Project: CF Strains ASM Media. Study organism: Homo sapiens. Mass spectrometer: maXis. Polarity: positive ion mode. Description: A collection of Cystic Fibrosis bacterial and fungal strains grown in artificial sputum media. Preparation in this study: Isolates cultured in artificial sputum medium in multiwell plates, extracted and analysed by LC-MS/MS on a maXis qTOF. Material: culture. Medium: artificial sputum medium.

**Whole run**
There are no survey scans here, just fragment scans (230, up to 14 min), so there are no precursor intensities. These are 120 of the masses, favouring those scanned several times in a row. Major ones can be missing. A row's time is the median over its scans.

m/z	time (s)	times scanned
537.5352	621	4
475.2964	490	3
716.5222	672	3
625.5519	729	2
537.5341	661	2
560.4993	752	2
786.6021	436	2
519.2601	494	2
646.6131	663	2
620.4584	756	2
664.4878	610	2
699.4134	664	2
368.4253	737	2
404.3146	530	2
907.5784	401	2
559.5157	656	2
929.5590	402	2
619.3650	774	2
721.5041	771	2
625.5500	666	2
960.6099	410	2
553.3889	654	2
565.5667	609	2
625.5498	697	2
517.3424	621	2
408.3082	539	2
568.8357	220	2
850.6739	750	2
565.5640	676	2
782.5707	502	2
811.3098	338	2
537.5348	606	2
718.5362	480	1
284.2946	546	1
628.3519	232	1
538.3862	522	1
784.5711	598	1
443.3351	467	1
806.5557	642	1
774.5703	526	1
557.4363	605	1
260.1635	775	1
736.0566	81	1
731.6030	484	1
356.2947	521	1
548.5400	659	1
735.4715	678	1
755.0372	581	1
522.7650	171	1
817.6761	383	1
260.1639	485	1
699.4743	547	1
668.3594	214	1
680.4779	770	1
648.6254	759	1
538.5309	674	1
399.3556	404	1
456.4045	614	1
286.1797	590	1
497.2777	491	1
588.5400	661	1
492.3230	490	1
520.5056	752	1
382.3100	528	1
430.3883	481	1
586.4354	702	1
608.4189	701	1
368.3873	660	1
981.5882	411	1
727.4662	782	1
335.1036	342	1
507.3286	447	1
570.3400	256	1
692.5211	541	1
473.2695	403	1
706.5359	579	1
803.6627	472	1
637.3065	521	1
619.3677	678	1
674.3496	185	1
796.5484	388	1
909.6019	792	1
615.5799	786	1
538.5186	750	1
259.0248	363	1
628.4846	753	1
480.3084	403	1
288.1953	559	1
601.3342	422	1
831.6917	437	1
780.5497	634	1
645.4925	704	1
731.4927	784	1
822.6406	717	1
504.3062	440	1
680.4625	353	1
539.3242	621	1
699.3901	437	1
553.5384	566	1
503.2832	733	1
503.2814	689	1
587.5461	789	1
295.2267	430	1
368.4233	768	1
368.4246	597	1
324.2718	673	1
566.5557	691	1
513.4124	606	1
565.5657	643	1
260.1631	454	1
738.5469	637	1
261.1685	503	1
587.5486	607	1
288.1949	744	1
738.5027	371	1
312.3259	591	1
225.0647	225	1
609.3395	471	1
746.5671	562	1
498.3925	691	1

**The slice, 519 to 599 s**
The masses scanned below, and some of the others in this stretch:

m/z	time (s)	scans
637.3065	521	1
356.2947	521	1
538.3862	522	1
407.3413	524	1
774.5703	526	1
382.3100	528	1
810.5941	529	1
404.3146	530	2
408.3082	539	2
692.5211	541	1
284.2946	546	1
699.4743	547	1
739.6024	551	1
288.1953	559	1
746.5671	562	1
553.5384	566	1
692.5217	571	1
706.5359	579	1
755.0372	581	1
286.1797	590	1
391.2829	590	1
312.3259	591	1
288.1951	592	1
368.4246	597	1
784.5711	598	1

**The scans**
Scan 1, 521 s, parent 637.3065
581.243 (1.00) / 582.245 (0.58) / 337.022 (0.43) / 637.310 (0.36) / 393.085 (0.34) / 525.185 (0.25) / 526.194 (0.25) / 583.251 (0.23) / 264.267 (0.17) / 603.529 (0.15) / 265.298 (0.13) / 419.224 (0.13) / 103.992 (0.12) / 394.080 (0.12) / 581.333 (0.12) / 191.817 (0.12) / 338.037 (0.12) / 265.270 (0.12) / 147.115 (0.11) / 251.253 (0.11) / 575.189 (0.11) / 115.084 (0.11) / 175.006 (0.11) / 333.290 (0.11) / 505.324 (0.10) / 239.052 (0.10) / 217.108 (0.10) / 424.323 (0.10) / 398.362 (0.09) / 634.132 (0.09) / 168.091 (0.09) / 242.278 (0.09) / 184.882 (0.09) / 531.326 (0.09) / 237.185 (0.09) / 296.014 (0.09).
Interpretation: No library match. Formula: undetermined. Neutral losses: C4H8 to 581.243.

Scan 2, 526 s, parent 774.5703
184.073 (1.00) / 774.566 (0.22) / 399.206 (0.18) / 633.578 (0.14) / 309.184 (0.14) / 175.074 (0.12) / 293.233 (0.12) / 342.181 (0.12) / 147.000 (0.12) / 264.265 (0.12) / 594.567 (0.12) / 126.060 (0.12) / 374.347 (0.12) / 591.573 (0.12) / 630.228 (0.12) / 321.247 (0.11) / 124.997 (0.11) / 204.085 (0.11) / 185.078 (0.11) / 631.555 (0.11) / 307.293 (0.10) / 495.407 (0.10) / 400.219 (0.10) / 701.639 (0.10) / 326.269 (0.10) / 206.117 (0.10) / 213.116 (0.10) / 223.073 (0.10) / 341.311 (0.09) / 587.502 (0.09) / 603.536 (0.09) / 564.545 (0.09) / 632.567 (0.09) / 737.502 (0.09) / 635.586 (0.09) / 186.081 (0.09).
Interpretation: Tentative composition C42H81NO9P+. A better scan would help confirm this.
Peak assignments: 175.074 = C11H11O2+; 184.073 = C5H15NO4P+; 206.117 = C12H16NO2+; 223.073 = C8H16O5P+; 293.233 = C15H33O5+; 326.269 = C19H36NO3+; 342.181 = C17H29NO4P+; 399.206 = C24H32O3P+; 495.407 = C30H55O5+; 587.502 = C38H67O4+; 591.573 = C39H75O3+; 603.536 = C39H71O4+

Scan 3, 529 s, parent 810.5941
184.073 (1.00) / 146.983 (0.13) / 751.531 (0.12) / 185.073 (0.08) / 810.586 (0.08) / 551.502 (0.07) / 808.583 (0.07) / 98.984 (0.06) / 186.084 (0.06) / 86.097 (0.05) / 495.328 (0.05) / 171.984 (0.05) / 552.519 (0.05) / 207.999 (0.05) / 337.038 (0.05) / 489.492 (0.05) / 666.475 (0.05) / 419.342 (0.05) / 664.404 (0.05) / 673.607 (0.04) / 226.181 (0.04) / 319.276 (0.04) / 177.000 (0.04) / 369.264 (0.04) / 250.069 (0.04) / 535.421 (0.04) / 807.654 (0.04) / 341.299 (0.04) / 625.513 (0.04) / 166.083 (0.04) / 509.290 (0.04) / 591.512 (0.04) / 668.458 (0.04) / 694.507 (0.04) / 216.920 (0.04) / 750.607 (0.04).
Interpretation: A weak lead: PC 38:4, C46H84NO8P, [M+H]+. A better scan would help confirm this.
Peak assignments: 86.097 = C5H12N+; 98.984 = H4O4P+; 146.983 = C4H4O4P+; 184.073 = C5H15NO4P+; 226.181 = C13H24NO2+; 369.264 = C21H37O5+; 551.502 = C35H67O4+; 552.519 = C38H66NO+; 625.513 = C34H74O7P+; 751.531 = C43H76O8P+ loss of C3H9N

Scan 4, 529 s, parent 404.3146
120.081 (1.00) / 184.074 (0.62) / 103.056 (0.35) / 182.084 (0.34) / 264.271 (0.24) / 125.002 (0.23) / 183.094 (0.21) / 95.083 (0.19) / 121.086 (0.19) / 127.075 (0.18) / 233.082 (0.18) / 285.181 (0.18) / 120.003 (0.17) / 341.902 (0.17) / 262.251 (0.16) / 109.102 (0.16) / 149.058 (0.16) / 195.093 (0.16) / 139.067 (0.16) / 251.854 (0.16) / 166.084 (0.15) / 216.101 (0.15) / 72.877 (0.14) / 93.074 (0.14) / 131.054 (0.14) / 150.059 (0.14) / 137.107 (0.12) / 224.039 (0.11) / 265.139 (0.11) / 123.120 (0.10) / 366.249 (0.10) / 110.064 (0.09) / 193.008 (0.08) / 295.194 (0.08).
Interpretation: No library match. Formula: undetermined. Low-mass fragments fit 137.107 C8H13N2+, 120.081 C8H10N+, 109.102 C8H13+.

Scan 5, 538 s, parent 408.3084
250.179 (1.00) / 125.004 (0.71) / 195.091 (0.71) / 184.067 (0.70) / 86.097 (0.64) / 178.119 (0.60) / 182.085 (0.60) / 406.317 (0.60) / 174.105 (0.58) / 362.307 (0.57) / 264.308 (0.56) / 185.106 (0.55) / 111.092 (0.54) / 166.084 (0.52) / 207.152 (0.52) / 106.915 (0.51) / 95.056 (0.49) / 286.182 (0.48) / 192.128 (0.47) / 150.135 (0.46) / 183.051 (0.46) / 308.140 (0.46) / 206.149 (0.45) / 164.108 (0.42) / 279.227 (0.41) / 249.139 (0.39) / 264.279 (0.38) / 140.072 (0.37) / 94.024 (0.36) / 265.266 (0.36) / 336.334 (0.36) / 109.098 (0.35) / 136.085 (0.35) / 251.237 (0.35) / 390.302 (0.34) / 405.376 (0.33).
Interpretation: Tentative composition C24H42NO4+. A better scan would help confirm this.

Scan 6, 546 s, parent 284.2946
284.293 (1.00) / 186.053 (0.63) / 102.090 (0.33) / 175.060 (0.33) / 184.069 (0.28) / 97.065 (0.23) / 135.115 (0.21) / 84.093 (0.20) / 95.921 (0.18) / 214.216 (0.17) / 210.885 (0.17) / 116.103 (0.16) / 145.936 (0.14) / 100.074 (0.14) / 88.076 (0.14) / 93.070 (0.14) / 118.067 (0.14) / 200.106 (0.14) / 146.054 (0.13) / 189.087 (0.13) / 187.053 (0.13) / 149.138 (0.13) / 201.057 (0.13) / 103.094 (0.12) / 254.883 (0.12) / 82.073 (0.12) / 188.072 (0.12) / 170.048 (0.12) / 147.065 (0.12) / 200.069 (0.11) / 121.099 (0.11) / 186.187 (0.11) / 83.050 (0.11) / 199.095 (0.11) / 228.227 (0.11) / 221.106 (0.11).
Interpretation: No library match. Formula: undetermined. Low-mass fragments fit 88.076 C4H10NO+.

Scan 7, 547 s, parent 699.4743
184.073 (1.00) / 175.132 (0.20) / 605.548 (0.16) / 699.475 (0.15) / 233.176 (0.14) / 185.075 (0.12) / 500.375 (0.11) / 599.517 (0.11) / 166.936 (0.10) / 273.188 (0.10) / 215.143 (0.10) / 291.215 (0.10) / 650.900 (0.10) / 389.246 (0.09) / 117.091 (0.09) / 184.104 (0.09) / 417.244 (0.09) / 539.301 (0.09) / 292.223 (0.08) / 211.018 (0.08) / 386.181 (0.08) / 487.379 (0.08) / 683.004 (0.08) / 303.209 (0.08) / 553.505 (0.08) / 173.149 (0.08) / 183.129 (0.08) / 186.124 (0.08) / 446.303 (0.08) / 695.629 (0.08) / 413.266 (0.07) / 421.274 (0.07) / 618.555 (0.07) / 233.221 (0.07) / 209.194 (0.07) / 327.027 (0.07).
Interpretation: Tentative composition C37H68N2O8P+.
Peak assignments: 117.091 = C6H13O2+; 175.132 = C9H19O3+; 184.073 = C5H15NO4P+; 215.143 = C15H19O+; 233.221 = C12H29N2O2+; 291.215 = C15H31O5+; 421.274 = C21H42O6P+; 446.303 = C23H45NO5P+; 699.475 = C37H68N2O8P+ (precursor)

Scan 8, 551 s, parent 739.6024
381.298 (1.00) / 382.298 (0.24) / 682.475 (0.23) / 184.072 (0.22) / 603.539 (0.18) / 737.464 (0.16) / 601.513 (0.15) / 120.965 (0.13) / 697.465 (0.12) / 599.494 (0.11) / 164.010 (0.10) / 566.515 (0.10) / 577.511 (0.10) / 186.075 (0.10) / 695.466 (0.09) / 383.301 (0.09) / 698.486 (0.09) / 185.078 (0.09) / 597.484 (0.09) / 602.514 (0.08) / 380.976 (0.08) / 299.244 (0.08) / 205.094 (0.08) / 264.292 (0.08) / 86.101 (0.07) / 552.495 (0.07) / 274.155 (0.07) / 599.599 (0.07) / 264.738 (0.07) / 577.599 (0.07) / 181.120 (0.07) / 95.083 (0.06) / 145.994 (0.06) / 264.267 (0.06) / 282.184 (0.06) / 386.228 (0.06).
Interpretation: The ion is C42H84NaO8+. A better scan would help confirm this.

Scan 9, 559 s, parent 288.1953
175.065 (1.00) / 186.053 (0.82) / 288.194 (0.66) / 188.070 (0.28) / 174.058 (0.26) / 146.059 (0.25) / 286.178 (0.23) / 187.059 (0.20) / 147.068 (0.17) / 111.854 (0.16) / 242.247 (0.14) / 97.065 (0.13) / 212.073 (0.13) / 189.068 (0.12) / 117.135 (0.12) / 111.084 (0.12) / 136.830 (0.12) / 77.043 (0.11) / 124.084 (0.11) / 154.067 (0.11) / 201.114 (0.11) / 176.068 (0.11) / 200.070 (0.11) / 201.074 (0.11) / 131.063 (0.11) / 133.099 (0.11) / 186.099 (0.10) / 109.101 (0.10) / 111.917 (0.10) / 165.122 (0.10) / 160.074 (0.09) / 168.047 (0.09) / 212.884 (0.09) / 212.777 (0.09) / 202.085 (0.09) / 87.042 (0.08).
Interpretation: The ion is C18H26NO2+. Much of the strong signal is not assigned to this ion.

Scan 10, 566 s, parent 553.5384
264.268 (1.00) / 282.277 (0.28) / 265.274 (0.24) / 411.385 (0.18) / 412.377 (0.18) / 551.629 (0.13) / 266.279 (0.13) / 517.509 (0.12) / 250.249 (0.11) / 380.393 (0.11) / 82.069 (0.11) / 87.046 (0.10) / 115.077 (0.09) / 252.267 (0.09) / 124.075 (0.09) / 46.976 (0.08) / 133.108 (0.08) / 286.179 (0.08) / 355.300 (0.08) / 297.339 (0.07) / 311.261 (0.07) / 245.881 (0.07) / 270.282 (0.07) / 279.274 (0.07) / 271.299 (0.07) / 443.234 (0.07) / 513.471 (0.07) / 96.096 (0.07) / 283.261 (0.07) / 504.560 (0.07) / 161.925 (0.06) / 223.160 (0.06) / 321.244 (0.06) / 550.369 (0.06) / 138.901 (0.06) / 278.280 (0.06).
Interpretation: A weak lead: Cer 35:1;O2, C35H69NO3, [M+H]+. What was isolated is the M+1 isotope of that ion.

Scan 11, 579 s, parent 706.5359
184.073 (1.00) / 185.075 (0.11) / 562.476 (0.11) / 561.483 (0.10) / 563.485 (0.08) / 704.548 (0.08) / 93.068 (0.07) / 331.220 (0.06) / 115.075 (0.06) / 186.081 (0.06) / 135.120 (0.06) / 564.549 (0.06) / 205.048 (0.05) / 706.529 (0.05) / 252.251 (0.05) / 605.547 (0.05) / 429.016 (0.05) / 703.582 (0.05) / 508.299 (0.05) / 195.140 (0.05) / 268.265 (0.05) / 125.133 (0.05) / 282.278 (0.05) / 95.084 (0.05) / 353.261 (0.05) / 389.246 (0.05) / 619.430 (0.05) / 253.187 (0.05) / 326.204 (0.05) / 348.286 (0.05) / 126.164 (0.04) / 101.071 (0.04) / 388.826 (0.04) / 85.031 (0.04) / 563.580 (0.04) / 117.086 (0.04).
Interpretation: [M+H]+ of PC 30:0, C38H76NO8P (rule-based lipid annotation). Only the total of carbons and double bonds is known.
Peak assignments: 115.075 = C6H11O2+; 125.133 = C9H17+; 184.073 = C5H15NO4P+; 268.265 = C17H34NO+; 282.278 = C18H36NO+; 389.246 = C20H38O5P+; 619.430 = C33H64O8P+ loss of C5H13N

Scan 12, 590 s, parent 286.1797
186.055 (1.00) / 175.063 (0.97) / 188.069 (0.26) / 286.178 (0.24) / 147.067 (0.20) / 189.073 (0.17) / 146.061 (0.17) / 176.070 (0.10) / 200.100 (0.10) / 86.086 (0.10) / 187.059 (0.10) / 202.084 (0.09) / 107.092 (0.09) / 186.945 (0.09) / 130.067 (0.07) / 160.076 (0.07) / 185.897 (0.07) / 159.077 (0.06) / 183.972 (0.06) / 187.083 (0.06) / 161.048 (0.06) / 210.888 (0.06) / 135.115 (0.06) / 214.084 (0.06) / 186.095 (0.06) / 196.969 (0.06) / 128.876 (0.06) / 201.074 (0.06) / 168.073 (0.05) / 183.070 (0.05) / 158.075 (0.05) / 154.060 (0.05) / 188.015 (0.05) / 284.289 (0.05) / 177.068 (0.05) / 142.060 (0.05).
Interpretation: Likely formula C18H23NO2 ([M+H]+, ion C18H24NO2+).
Peak assignments: 160.076 = C10H10NO+; 176.070 = C10H10NO2+; 186.055 = C11H8NO2+; 188.069 = C11H10NO2+ loss of C7H14; 286.178 = C18H24NO2+ (precursor)
Candidates for C18H23NO2 [M+H]+, with the chance of each: 1-hydroxy-2-(non-1-en-1-yl)quinolin-4-one, CCCCCCCC=Cc1cc(=O)c2ccccc2n1O 14%; 1-hydroxy-2-[(E)-non-2-enyl]quinolin-4-one, CCCCCCC=CCc1cc(=O)c2ccccc2n1O 4%; other 82%

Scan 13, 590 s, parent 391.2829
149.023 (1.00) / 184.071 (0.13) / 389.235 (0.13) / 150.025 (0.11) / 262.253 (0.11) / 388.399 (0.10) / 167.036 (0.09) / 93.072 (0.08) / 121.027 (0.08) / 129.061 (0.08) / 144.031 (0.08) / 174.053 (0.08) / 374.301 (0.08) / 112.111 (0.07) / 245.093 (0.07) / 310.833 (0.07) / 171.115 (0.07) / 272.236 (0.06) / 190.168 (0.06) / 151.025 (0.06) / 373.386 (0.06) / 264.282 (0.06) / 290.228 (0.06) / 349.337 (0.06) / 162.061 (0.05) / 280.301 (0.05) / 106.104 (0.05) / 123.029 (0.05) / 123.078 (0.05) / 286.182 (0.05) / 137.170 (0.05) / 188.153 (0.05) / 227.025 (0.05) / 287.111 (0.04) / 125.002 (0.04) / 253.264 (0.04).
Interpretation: Likely formula C24H38O4 ([M+H]+, ion C24H39O4+). Class: Benzene and substituted derivatives.
Peak assignments: 149.023 = C8H5O3+

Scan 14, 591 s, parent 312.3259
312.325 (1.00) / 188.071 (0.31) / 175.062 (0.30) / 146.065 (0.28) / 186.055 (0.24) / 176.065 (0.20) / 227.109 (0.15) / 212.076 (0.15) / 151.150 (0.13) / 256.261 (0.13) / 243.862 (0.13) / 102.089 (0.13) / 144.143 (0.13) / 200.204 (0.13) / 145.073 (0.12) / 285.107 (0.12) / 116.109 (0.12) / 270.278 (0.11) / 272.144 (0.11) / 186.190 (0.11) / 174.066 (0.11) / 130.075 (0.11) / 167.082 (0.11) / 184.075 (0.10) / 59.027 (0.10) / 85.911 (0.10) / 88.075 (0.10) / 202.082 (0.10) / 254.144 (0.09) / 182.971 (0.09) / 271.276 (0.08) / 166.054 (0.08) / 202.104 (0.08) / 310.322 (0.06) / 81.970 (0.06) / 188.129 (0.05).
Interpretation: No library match. Formula: undetermined. Neutral losses: C3H6 to 270.278. Low-mass fragments fit 88.075 C4H10NO+.

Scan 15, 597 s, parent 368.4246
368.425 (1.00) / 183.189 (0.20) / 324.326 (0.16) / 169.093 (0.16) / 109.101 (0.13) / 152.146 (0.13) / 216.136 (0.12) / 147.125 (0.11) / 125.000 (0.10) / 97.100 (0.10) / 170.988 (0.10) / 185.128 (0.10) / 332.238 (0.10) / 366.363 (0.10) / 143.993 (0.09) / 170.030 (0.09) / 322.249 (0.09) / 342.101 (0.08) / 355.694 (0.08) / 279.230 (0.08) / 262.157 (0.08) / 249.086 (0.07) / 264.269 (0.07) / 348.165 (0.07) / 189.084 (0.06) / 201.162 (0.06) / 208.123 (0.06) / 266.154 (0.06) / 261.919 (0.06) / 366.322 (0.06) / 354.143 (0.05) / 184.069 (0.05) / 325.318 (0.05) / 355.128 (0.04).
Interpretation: Tentative composition C25H54N+. A better scan would help confirm this.

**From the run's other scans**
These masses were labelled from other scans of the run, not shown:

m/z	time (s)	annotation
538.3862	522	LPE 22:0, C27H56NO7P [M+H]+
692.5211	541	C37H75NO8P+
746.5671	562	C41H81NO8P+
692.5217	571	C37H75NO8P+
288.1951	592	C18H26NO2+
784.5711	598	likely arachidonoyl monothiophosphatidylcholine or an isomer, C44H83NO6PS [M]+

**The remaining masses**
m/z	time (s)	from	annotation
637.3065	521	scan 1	unknown
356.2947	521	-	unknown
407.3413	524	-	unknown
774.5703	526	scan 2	tentatively C42H81NO9P+
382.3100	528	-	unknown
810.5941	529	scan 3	tentatively PC 38:4, C46H84NO8P [M+H]+
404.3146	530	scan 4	unknown
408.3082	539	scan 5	tentatively C24H42NO4+
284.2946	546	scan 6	unknown
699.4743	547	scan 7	tentatively C37H68N2O8P+
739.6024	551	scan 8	probably C42H84NaO8+
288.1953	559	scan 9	probably C18H26NO2+ (the spectrum may be mixed)
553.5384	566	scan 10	perhaps an isotope peak of C35H70NO3+
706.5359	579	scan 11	PC 30:0, C38H76NO8P [M+H]+
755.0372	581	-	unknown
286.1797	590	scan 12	probably C18H23NO2 [M+H]+
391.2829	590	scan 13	probably C24H38O4 [M+H]+
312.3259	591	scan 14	unknown
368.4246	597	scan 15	tentatively C25H54N+